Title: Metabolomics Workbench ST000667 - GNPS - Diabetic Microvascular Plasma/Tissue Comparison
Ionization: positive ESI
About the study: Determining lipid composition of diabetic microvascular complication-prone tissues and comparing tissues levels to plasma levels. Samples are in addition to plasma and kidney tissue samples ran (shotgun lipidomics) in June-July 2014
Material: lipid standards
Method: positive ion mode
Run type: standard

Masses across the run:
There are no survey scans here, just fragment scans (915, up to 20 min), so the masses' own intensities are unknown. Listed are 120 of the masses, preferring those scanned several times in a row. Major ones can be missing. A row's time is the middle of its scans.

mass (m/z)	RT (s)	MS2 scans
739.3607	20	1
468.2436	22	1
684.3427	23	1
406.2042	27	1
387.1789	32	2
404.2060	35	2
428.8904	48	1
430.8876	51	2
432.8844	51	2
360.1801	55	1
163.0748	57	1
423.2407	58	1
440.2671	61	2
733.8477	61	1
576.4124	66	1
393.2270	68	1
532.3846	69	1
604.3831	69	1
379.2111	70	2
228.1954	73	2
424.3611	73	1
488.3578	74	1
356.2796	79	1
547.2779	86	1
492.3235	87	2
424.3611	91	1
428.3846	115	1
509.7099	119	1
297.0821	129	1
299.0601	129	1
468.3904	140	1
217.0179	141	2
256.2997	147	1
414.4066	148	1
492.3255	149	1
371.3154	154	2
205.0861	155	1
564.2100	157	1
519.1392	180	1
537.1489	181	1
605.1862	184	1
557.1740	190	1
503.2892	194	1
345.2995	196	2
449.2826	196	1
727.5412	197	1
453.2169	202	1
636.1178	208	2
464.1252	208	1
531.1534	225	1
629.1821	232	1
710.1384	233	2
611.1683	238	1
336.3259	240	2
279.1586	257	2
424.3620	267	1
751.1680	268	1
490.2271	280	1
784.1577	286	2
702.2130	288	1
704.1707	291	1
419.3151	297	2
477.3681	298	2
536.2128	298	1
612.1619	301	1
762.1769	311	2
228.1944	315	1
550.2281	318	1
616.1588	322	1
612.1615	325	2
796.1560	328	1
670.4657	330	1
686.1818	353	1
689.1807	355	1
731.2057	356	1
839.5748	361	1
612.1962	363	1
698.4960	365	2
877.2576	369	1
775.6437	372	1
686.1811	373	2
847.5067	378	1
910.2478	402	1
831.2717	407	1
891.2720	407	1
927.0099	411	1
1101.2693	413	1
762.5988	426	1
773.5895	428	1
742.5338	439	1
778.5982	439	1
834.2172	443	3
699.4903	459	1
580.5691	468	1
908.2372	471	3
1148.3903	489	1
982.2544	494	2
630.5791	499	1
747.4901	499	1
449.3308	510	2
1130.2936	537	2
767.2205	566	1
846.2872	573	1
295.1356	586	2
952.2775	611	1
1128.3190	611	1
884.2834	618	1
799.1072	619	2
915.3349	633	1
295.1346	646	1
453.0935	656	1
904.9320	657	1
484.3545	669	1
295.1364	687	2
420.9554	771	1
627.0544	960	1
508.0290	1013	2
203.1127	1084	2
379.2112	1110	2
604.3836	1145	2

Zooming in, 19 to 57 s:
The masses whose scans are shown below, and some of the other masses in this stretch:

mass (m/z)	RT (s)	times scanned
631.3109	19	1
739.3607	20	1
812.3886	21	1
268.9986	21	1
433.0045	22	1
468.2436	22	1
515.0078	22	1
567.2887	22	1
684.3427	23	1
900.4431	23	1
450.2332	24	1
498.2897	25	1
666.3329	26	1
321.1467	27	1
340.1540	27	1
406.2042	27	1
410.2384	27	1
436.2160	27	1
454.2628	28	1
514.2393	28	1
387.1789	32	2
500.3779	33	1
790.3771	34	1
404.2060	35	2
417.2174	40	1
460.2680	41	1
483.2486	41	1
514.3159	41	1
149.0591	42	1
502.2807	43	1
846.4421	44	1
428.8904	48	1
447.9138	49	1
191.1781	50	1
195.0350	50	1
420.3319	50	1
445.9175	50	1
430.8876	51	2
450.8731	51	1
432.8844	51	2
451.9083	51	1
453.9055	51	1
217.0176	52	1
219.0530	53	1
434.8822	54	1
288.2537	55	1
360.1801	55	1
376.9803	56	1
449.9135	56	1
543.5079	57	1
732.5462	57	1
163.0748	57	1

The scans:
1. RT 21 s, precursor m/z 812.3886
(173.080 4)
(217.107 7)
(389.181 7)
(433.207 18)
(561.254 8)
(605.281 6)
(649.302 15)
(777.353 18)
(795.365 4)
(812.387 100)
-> C36H62NO19+; most likely C36H58O19 as [M+NH4]+. No structure assigned. Confidence 0.90.
Chance of each structure for C36H58O19 [M+NH4]+:
- O=C(O)CCCCC(=O)OCCOCCOC(=O)CCCCC(=O)OCCOCCOC(=O)CCCCC(=O)OCCOCCOC(=O)CCCCC(=O)O (in silico): 22%
- something else: 78%
Peak assignments:
- 173.080: C8H13O4+
- 217.107: C10H17O5+
- 389.181: C18H29O9+
- 433.207: C20H33O10+
- 561.254: C26H41O13+
- 605.281: C28H45O14+
- 649.302: C30H49O15+
- 777.353: C36H57O18+ (loss of H2O + NH3)
- 795.365: C36H59O19+ (loss of NH3)
- 812.387: C36H62NO19+ (precursor)

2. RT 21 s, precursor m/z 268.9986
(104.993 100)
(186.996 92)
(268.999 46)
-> Probably not a sample metabolite as such: salt cluster ion, C6H9O6Na4+. Confidence 0.97.

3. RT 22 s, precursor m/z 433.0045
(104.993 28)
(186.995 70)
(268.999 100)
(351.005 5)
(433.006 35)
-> Probably not a sample metabolite as such: salt cluster ion, C10H15O10Na6+. Confidence 0.83.

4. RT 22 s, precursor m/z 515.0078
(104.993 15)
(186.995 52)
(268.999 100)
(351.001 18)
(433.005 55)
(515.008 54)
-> Probably not a sample metabolite as such: salt cluster ion, C12H18O12Na7+. Confidence 0.92.

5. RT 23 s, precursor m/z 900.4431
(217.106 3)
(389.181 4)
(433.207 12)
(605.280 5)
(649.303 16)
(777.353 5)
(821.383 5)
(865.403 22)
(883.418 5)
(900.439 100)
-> Ion formula probably C40H70NO21+. Confidence 0.59.
Peak assignments:
- 217.106: C10H17O5+
- 389.181: C18H29O9+
- 433.207: C20H33O10+
- 605.280: C28H45O14+
- 649.303: C30H49O15+
- 821.383: C38H61O19+
- 865.403: C40H65O20+ (loss of H2O + NH3)
- 883.418: C40H67O21+ (loss of NH3)
- 900.439: C40H70NO21+ (precursor)

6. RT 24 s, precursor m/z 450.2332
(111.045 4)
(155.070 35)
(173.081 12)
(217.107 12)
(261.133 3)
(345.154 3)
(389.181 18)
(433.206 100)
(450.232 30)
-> [M+NH4]+ of C20H32O10, probably 1,4,7,14,17,20-hexaoxacyclohexacosane-8,13,21,26-tetrone, O=C1CCCCC(=O)OCCOCCOC(=O)CCCCC(=O)OCCOCCO1. Confidence 0.74. Likely class: Carboxylic acids and derivatives.
Chance of each structure for C20H32O10 [M+NH4]+:
- 1,4,7,14,17,20-hexaoxacyclohexacosane-8,13,21,26-tetrone, O=C1CCCCC(=O)OCCOCCOC(=O)CCCCC(=O)OCCOCCO1: 74%
- something else: 26%
Peak assignments:
- 155.070: C8H11O3+
- 173.081: C8H13O4+
- 217.107: C10H17O5+
- 389.181: C18H29O9+ (loss of C2H7NO)
- 433.206: C20H33O10+ (loss of NH3)
- 450.232: C20H36NO10+ (precursor)

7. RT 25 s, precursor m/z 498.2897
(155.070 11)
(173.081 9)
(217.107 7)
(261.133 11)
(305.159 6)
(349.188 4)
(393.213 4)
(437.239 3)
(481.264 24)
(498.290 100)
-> C22H44NO11+; most likely C22H40O11 as [M+NH4]+. No structure assigned. Confidence 0.86.
Chance of each structure:
- O=C1CCCCC(=O)OCCOCCOCCOCCOCCOCCOCCOCCO1 as [M+NH4]+ (in silico): 13%
- NCCOCCOCCOCCOCCOCCOCCOCCOC(=O)CCCCC(=O)O as [M+H]+: 3%
- something else: 84%
Peak assignments:
- 155.070: C8H11O3+
- 173.081: C8H13O4+
- 217.107: C10H17O5+
- 261.133: C12H21O6+
- 305.159: C14H25O7+
- 437.239: C20H37O10+ (loss of C2H7NO)
- 481.264: C22H41O11+ (loss of NH3)
- 498.290: C22H44NO11+ (precursor)

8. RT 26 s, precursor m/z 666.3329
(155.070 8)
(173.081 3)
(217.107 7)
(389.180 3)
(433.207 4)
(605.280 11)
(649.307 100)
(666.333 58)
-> C30H52NO15+; most likely C30H48O15 as [M+NH4]+. No structure assigned. Confidence 0.74. Likely class: Carboxylic acids and derivatives.
Chance of each structure for C30H48O15 [M+NH4]+:
- O=C1CCCCC(=O)OCCOCCOC(=O)CCCCC(=O)OCCOCCOC(=O)CCCCC(=O)OCCOCCO1 (in silico): 20%
- something else: 80%
Peak assignments:
- 155.070: C8H11O3+
- 217.107: C10H17O5+
- 433.207: C20H33O10+
- 605.280: C28H45O14+ (loss of C2H7NO)
- 649.307: C30H49O15+ (loss of NH3)
- 666.333: C30H52NO15+ (precursor)

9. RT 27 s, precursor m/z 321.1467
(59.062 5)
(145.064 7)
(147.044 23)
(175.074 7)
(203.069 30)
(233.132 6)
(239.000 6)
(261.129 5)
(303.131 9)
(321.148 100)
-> Ion formula probably C21H21O3+. This scan alone may not settle the call. Confidence 0.67.
Peak assignments:
- 145.064: C10H9O+
- 147.044: C9H7O2+
- 175.074: C11H11O2+
- 203.069: C12H11O3+
- 233.132: C18H17+ (loss of C3H4O3)
- 261.129: C19H17O+ (loss of C2H4O2)
- 321.148: C21H21O3+ (precursor)

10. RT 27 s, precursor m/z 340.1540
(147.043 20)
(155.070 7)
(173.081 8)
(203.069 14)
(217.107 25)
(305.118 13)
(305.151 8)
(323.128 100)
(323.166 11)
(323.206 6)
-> C20H22NO4+; most likely C20H18O4 as [M+NH4]+. No structure assigned. Confidence 0.92.
Peak assignments:
- 147.043: C9H7O2+
- 155.070: C8H11O3+
- 173.081: C8H13O4+
- 203.069: C12H11O3+
- 305.118: C20H17O3+ (loss of H2O + NH3)
- 323.128: C20H19O4+ (loss of NH3)

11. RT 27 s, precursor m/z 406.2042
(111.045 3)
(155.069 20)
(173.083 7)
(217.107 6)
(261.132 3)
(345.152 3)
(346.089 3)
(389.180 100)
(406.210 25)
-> [M+NH4]+ of C18H28O9; best candidate, uncertain: 1,4,7,14,17-pentaoxacyclotricosane-8,13,18,23-tetrone, O=C1CCCCC(=O)OCCOC(=O)CCCCC(=O)OCCOCCO1. Confidence 0.62. Likely class: Carboxylic acids and derivatives.
Chance of each structure for C18H28O9 [M+NH4]+:
- 1,4,7,14,17-pentaoxacyclotricosane-8,13,18,23-tetrone, O=C1CCCCC(=O)OCCOC(=O)CCCCC(=O)OCCOCCO1: 62%
- something else: 38%
Peak assignments:
- 155.069: C8H11O3+
- 217.107: C10H17O5+
- 389.180: C18H29O9+ (loss of NH3)
- 406.210: C18H32NO9+ (precursor)

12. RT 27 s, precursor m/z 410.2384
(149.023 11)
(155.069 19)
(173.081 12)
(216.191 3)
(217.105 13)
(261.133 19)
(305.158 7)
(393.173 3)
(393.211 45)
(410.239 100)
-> C18H36NO9+; most likely C18H32O9 as [M+NH4]+. No structure assigned. Confidence 0.83.
Chance of each structure for C18H32O9 [M+NH4]+:
- O=C1CCCCC(=O)OCCOCCOCCOCCOCCOCCO1 (in silico): 12%
- something else: 88%
Peak assignments:
- 149.023: C8H5O3+
- 155.069: C8H11O3+
- 173.081: C8H13O4+
- 217.105: C10H17O5+
- 261.133: C12H21O6+
- 305.158: C14H25O7+
- 393.211: C18H33O9+ (loss of NH3)
- 410.239: C18H36NO9+ (precursor)

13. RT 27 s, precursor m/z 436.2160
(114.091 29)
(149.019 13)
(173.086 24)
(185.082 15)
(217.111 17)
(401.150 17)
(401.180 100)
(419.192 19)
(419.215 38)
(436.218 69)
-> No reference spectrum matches. No formula scored well. Losses from the precursor: H2O + NH3 to 401.180.

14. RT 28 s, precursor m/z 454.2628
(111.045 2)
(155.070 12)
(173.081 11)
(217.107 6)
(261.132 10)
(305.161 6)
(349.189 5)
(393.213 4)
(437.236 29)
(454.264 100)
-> The ion is C20H40NO10+. Confidence 0.99. Likely class: Carboxylic acids and derivatives.
Peak assignments:
- 111.045: C6H7O2+
- 155.070: C8H11O3+
- 173.081: C8H13O4+
- 217.107: C10H17O5+
- 261.132: C12H21O6+
- 393.213: C18H33O9+ (loss of C2H7NO)
- 437.236: C20H37O10+ (loss of NH3)
- 454.264: C20H40NO10+ (precursor)

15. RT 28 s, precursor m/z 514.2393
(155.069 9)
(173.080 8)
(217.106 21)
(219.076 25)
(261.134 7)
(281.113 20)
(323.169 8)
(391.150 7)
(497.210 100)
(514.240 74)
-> C23H36N3O10+; most likely C23H32N2O10 as [M+NH4]+. No structure assigned. This scan alone may not settle the call. Confidence 0.71.
Peak assignments:
- 155.069: C8H11O3+
- 173.080: C8H13O4+
- 217.106: C10H17O5+
- 219.076: C11H11N2O3+
- 261.134: C12H21O6+
- 281.113: C13H17N2O5+
- 323.169: C14H27O8+
- 497.210: C23H33N2O10+ (loss of NH3)
- 514.240: C23H36N3O10+ (precursor)

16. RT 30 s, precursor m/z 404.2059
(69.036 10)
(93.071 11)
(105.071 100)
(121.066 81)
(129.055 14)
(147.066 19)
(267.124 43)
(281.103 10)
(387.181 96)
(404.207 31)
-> C22H30NO6+; most likely C22H26O6 as [M+NH4]+. No structure assigned. Confidence 0.99.
Chance of each structure for C22H26O6 [M+NH4]+:
- Cc1ccc(C2OC3COC(c4ccc(C)cc4)OC3C(C(O)CO)O2)cc1: 47%
- Cc1cccc(C2OC3COC(c4cccc(C)c4)OC3C(C(O)CO)O2)c1: 6%
- Cc1ccccc1C1OC2COC(c3ccccc3C)OC2C(C(O)CO)O1: 5%
- Cc1ccc(C2OCC(C3OC(c4ccc(C)cc4)OC3C(O)CO)O2)cc1: 4%
- something else: 38%
Peak assignments:
- 121.066: C8H9O+
- 129.055: C6H9O3+
- 147.066: C6H11O4+
- 267.124: C14H19O5+
- 281.103: C14H17O6+
- 387.181: C22H27O6+ (loss of NH3)
- 404.207: C22H30NO6+ (precursor)

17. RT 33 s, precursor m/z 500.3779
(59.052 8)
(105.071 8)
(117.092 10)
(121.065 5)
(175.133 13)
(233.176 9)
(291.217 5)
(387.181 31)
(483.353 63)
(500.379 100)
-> [M+NH4]+ of C24H50O9, probably PPG (8), CC(O)COC(C)COC(C)COC(C)COC(C)COC(C)COC(C)COC(C)CO. Confidence 0.71. Likely class: Organooxygen compounds.
Chance of each structure for C24H50O9 [M+NH4]+:
- PPG (8), CC(O)COC(C)COC(C)COC(C)COC(C)COC(C)COC(C)COC(C)CO: 71%
- CC(O)COC(C)COC(C)COC(C)COCC(C)OCC(C)OCC(C)OCC(C)O: 8%
- OCCCOCCCOCCCOCCCOCCCOCCCOCCCOCCCO: 4%
- something else: 17%
Peak assignments:
- 105.071: C8H9+
- 117.092: C6H13O2+
- 121.065: C8H9O+
- 175.133: C9H19O3+
- 233.176: C12H25O4+
- 483.353: C24H51O9+ (loss of NH3)
- 500.379: C24H54NO9+ (precursor)

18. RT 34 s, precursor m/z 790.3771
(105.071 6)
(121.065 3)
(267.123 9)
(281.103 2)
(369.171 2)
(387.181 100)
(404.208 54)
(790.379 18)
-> Elutes with scan 16, and together they fit one molecule, C22H26O6, as [M+NH4]+ there and [2M+NH4]+ here. So this ion is probably C44H56NO12+.
Peak assignments:
- 267.123: C14H19O5+
- 387.181: C22H27O6+
- 404.208: C22H30NO6+
- 790.379: C44H56NO12+ (precursor)

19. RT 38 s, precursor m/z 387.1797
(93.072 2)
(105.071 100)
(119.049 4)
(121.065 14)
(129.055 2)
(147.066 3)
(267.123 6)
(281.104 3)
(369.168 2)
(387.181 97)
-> Appears at about the same time as scan 16, and the two masses fit one molecule, C22H26O6, as [M+NH4]+ there and [M+H]+ here. That would make the ion C22H27O6+.
Chance of each structure for C22H26O6 [M+H]+:
- Cc1ccc(C2OC3COC(c4ccc(C)cc4)OC3C(C(O)CO)O2)cc1: 51%
- Cc1ccc(C2OCC(C3OC(c4ccc(C)cc4)OC3C(O)CO)O2)cc1: 5%
- Cc1ccc(C2OCC(C(O)C(O)C3COC(c4ccc(C)cc4)O3)O2)cc1: 4%
- something else: 40%
Peak assignments:
- 105.071: C8H9+
- 121.065: C8H9O+
- 267.123: C14H19O5+
- 387.181: C22H27O6+ (precursor)

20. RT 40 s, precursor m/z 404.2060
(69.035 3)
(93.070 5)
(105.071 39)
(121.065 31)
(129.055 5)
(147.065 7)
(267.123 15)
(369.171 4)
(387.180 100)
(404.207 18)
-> C22H30NO6+; most likely C22H26O6 as [M+NH4]+. No structure assigned. Confidence 0.99.
Chance of each structure for C22H26O6 [M+NH4]+:
- Cc1ccc(C2OC3COC(c4ccc(C)cc4)OC3C(C(O)CO)O2)cc1: 47%
- Cc1cccc(C2OC3COC(c4cccc(C)c4)OC3C(C(O)CO)O2)c1: 6%
- Cc1ccccc1C1OC2COC(c3ccccc3C)OC2C(C(O)CO)O1: 5%
- Cc1ccc(C2OCC(C3OC(c4ccc(C)cc4)OC3C(O)CO)O2)cc1: 4%
- something else: 38%
Peak assignments:
- 93.070: C7H9+
- 105.071: C8H9+
- 121.065: C8H9O+
- 129.055: C6H9O3+
- 147.065: C6H11O4+
- 267.123: C14H19O5+
- 387.180: C22H27O6+ (loss of NH3)
- 404.207: C22H30NO6+ (precursor)

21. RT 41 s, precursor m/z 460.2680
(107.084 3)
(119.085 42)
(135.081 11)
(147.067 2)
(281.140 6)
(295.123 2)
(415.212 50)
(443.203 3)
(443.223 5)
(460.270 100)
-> Ion formula probably C26H38NO6+. Confidence 0.59.
Peak assignments:
- 119.085: C9H11+
- 135.081: C9H11O+
- 415.212: C24H31O6+ (loss of C2H7N)
- 460.270: C26H38NO6+ (precursor)

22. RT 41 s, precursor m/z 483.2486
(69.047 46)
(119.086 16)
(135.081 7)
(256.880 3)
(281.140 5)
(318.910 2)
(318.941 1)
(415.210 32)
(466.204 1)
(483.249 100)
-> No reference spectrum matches. No formula scored well. Fragments with one fitting formula: 135.081 C9H11O+, 119.086 C9H11+.

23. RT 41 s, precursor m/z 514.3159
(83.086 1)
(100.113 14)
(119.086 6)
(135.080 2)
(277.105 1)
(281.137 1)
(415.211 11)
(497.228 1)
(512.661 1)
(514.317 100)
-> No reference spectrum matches. No formula scored well. Fragments with one fitting formula: 119.086 C9H11+, 83.086 C6H11+.

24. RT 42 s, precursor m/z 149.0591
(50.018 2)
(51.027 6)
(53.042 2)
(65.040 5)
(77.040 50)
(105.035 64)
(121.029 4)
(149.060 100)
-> Ion formula probably C9H9O2+. Possibly formed in the source.

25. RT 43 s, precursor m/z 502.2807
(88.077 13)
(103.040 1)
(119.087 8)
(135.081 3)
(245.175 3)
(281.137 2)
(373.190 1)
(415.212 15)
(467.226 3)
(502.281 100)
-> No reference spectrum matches. No formula scored well. Fragments with one fitting formula: 88.077 C4H10NO+.

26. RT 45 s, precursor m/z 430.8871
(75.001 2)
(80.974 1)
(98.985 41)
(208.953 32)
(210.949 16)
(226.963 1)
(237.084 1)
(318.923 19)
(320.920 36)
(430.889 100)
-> Likely inorganic or metal-containing ion. Confidence 0.80.

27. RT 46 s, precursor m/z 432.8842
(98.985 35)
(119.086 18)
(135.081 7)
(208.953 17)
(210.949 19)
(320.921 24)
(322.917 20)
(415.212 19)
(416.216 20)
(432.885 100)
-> Likely inorganic or metal-containing ion. Confidence 0.80.

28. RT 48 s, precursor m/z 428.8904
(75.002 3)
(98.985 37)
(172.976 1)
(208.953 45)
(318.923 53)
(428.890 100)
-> The ion is C9H16Cl6O4P+.

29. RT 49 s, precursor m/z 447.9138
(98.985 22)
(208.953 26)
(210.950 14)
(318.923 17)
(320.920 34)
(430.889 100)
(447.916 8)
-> Likely inorganic or metal-containing ion. Confidence 0.80.

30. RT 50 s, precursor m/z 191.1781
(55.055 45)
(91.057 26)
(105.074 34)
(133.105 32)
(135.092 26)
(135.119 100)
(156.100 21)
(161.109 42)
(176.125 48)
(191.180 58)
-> Ion formula probably C14H23+. This scan alone may not settle the call.

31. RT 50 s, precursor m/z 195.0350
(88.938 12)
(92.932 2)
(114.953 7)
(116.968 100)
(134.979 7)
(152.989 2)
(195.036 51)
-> Likely inorganic or metal-containing ion. Confidence 0.80.

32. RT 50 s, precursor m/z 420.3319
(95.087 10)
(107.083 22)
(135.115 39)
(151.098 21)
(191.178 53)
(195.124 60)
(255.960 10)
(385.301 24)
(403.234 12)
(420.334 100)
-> Ion formula probably C22H46NO6+. This scan alone may not settle the call.

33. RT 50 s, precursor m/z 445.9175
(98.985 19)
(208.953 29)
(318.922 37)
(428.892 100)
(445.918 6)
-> [M+NH4]+ of C9H15Cl6O4P, probably Tris(1,3-dichloro-2-propyl) phosphate, O=P(OC(CCl)CCl)(OC(CCl)CCl)OC(CCl)CCl. Confidence 0.74. Likely class: Organic phosphoric acids and derivatives.
Chance of each structure for C9H15Cl6O4P [M+NH4]+:
- Tris(1,3-dichloro-2-propyl) phosphate, O=P(OC(CCl)CCl)(OC(CCl)CCl)OC(CCl)CCl: 74%
- tris(2,3-dichloropropyl) phosphate, O=P(OCC(Cl)CCl)(OCC(Cl)CCl)OCC(Cl)CCl: 7%
- something else: 19%
Peak assignments:
- 428.892: C9H16Cl6O4P+ (loss of NH3)
- 445.918: C9H19Cl6NO4P+ (precursor)

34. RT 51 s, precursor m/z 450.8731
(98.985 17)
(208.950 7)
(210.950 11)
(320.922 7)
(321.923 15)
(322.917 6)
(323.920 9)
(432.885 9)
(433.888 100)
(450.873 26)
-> Comes out with scan 33, and together they fit one molecule, C9H15Cl6O4P, as [M+NH4]+ there and [M+Na]+ here. The ion is then C9H15Cl6NaO4P+.

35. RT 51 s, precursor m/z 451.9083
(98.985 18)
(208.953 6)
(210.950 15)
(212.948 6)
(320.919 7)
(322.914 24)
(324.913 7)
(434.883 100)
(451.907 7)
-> Likely inorganic or metal-containing ion. Confidence 0.80.

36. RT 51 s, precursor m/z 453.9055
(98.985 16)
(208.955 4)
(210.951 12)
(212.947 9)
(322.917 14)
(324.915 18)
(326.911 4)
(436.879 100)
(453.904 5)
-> Likely inorganic or metal-containing ion. Confidence 0.80.

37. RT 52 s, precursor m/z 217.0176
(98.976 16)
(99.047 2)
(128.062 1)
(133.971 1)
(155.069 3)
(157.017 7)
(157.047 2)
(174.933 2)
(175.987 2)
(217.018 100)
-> Likely metal adduct ion. Confidence 0.62.

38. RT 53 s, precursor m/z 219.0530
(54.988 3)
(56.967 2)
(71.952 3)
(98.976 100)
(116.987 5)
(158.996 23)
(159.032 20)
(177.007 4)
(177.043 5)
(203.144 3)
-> Likely metal adduct ion. Confidence 0.60.

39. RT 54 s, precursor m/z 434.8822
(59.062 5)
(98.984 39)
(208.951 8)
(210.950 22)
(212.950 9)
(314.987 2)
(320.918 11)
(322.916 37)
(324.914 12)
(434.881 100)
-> Likely inorganic or metal-containing ion. Confidence 0.80.

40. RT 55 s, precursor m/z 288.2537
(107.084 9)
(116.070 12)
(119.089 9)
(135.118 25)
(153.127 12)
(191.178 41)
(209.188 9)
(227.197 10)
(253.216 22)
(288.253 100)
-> The ion is C16H34NO3+. Confidence 0.95.
Peak assignments:
- 107.084: C8H11+
- 153.127: C10H17O+
- 191.178: C14H23+
- 209.188: C14H25O+
- 253.216: C16H29O2+ (loss of H2O + NH3)
- 288.253: C16H34NO3+ (precursor)

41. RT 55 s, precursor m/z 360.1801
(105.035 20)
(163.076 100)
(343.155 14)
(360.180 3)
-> Tentatively Di(propylene glycol) dibenzoate, CC(COCC(C)OC(=O)c1ccccc1)OC(=O)c1ccccc1 or a related isomer (C20H22O5, [M+NH4]+). Confidence 0.58.
Chance of each structure for C20H22O5 [M+NH4]+:
- Di(propylene glycol) dibenzoate, CC(COCC(C)OC(=O)c1ccccc1)OC(=O)c1ccccc1: 40%
- 3-(3-benzoyloxypropoxy)propyl benzoate, O=C(OCCCOCCCOC(=O)c1ccccc1)c1ccccc1: 8%
- 2-(2-benzoyloxypropoxy)propyl benzoate, CC(COC(=O)c1ccccc1)OCC(C)OC(=O)c1ccccc1: 4%
- 2-(1-benzoyloxypropan-2-yloxy)propyl benzoate, CC(COC(=O)c1ccccc1)OC(C)COC(=O)c1ccccc1: 3%
- something else: 45%
Peak assignments:
- 105.035: C7H5O+
- 163.076: C10H11O2+
- 343.155: C20H23O5+ (loss of NH3)
- 360.180: C20H26NO5+ (precursor)

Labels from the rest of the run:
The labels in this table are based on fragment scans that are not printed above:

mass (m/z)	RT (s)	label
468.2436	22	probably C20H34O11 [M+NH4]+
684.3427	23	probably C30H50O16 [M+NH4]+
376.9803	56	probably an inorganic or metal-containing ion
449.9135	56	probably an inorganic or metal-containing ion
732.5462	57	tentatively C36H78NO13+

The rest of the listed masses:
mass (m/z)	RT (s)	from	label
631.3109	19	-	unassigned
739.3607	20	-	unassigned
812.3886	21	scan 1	probably C36H58O19 [M+NH4]+
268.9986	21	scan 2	probably a salt cluster ion
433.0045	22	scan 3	probably a salt cluster ion
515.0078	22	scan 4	probably a salt cluster ion
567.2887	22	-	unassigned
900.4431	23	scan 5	tentatively C40H70NO21+
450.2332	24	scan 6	likely 1,4,7,14,17,20-hexaoxacyclohexacosane-8,13,21,26-tetrone, C20H32O10 [M+NH4]+, usually a lab contaminant
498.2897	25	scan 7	probably C22H40O11 [M+NH4]+
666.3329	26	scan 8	probably C30H48O15 [M+NH4]+
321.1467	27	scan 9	tentatively C21H21O3+
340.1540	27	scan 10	probably C20H18O4 [M+NH4]+
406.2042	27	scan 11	tentatively 1,4,7,14,17-pentaoxacyclotricosane-8,13,18,23-tetrone, C18H28O9 [M+NH4]+, usually a lab contaminant
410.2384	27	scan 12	probably C18H32O9 [M+NH4]+
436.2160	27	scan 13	unassigned
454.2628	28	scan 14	C20H40NO10+
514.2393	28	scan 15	probably C23H32N2O10 [M+NH4]+
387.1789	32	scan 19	probably C22H26O6 [M+H]+
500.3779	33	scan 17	likely PPG (8), C24H50O9 [M+NH4]+, usually a lab contaminant
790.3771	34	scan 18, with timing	probably [2M+NH4]+ of the molecule that gives 387.1789 (C22H26O6)
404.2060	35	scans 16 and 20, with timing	probably [M+NH4]+ of the molecule that gives 387.1789 (C22H26O6)
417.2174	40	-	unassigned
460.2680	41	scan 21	tentatively C26H38NO6+
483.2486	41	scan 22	unassigned
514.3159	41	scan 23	unassigned
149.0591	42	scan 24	tentatively C9H9O2+
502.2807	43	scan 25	unassigned
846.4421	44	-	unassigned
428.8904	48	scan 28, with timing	probably [M+H]+ of the molecule that gives 445.9175 (likely Tris(1,3-dichloro-2-propyl) phosphate), usually a lab contaminant
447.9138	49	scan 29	probably an inorganic or metal-containing ion
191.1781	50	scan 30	tentatively C14H23+
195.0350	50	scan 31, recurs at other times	probably an inorganic or metal-containing ion (perhaps background, or a peak's tail)
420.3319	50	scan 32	tentatively C22H46NO6+
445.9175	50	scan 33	likely Tris(1,3-dichloro-2-propyl) phosphate, C9H15Cl6O4P [M+NH4]+, usually a lab contaminant
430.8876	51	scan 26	probably an inorganic or metal-containing ion
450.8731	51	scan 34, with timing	probably [M+Na]+ of the molecule that gives 445.9175 (likely Tris(1,3-dichloro-2-propyl) phosphate), usually a lab contaminant
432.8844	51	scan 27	probably an inorganic or metal-containing ion
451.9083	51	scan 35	probably an inorganic or metal-containing ion
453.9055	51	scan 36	probably an inorganic or metal-containing ion
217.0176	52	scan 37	probably a metal adduct ion
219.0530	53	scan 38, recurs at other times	probably a metal adduct ion (perhaps background, or a peak's tail)
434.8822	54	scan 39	probably an inorganic or metal-containing ion
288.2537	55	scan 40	C16H34NO3+
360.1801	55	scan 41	tentatively Di(propylene glycol) dibenzoate or an isomer, C20H22O5 [M+NH4]+, usually a lab contaminant
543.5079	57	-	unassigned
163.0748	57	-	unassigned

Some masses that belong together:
- At 32 s, 3 masses probably come from one molecule, C22H26O6: 387.1789 [M+H]+, 404.2060 [M+NH4]+ and 790.3771 [2M+NH4]+.
- At 50 s, 3 masses probably come from one molecule, likely Tris(1,3-dichloro-2-propyl) phosphate (C9H15Cl6O4P), usually a lab contaminant: 445.9175 [M+NH4]+, 428.8904 [M+H]+ and 450.8731 [M+Na]+.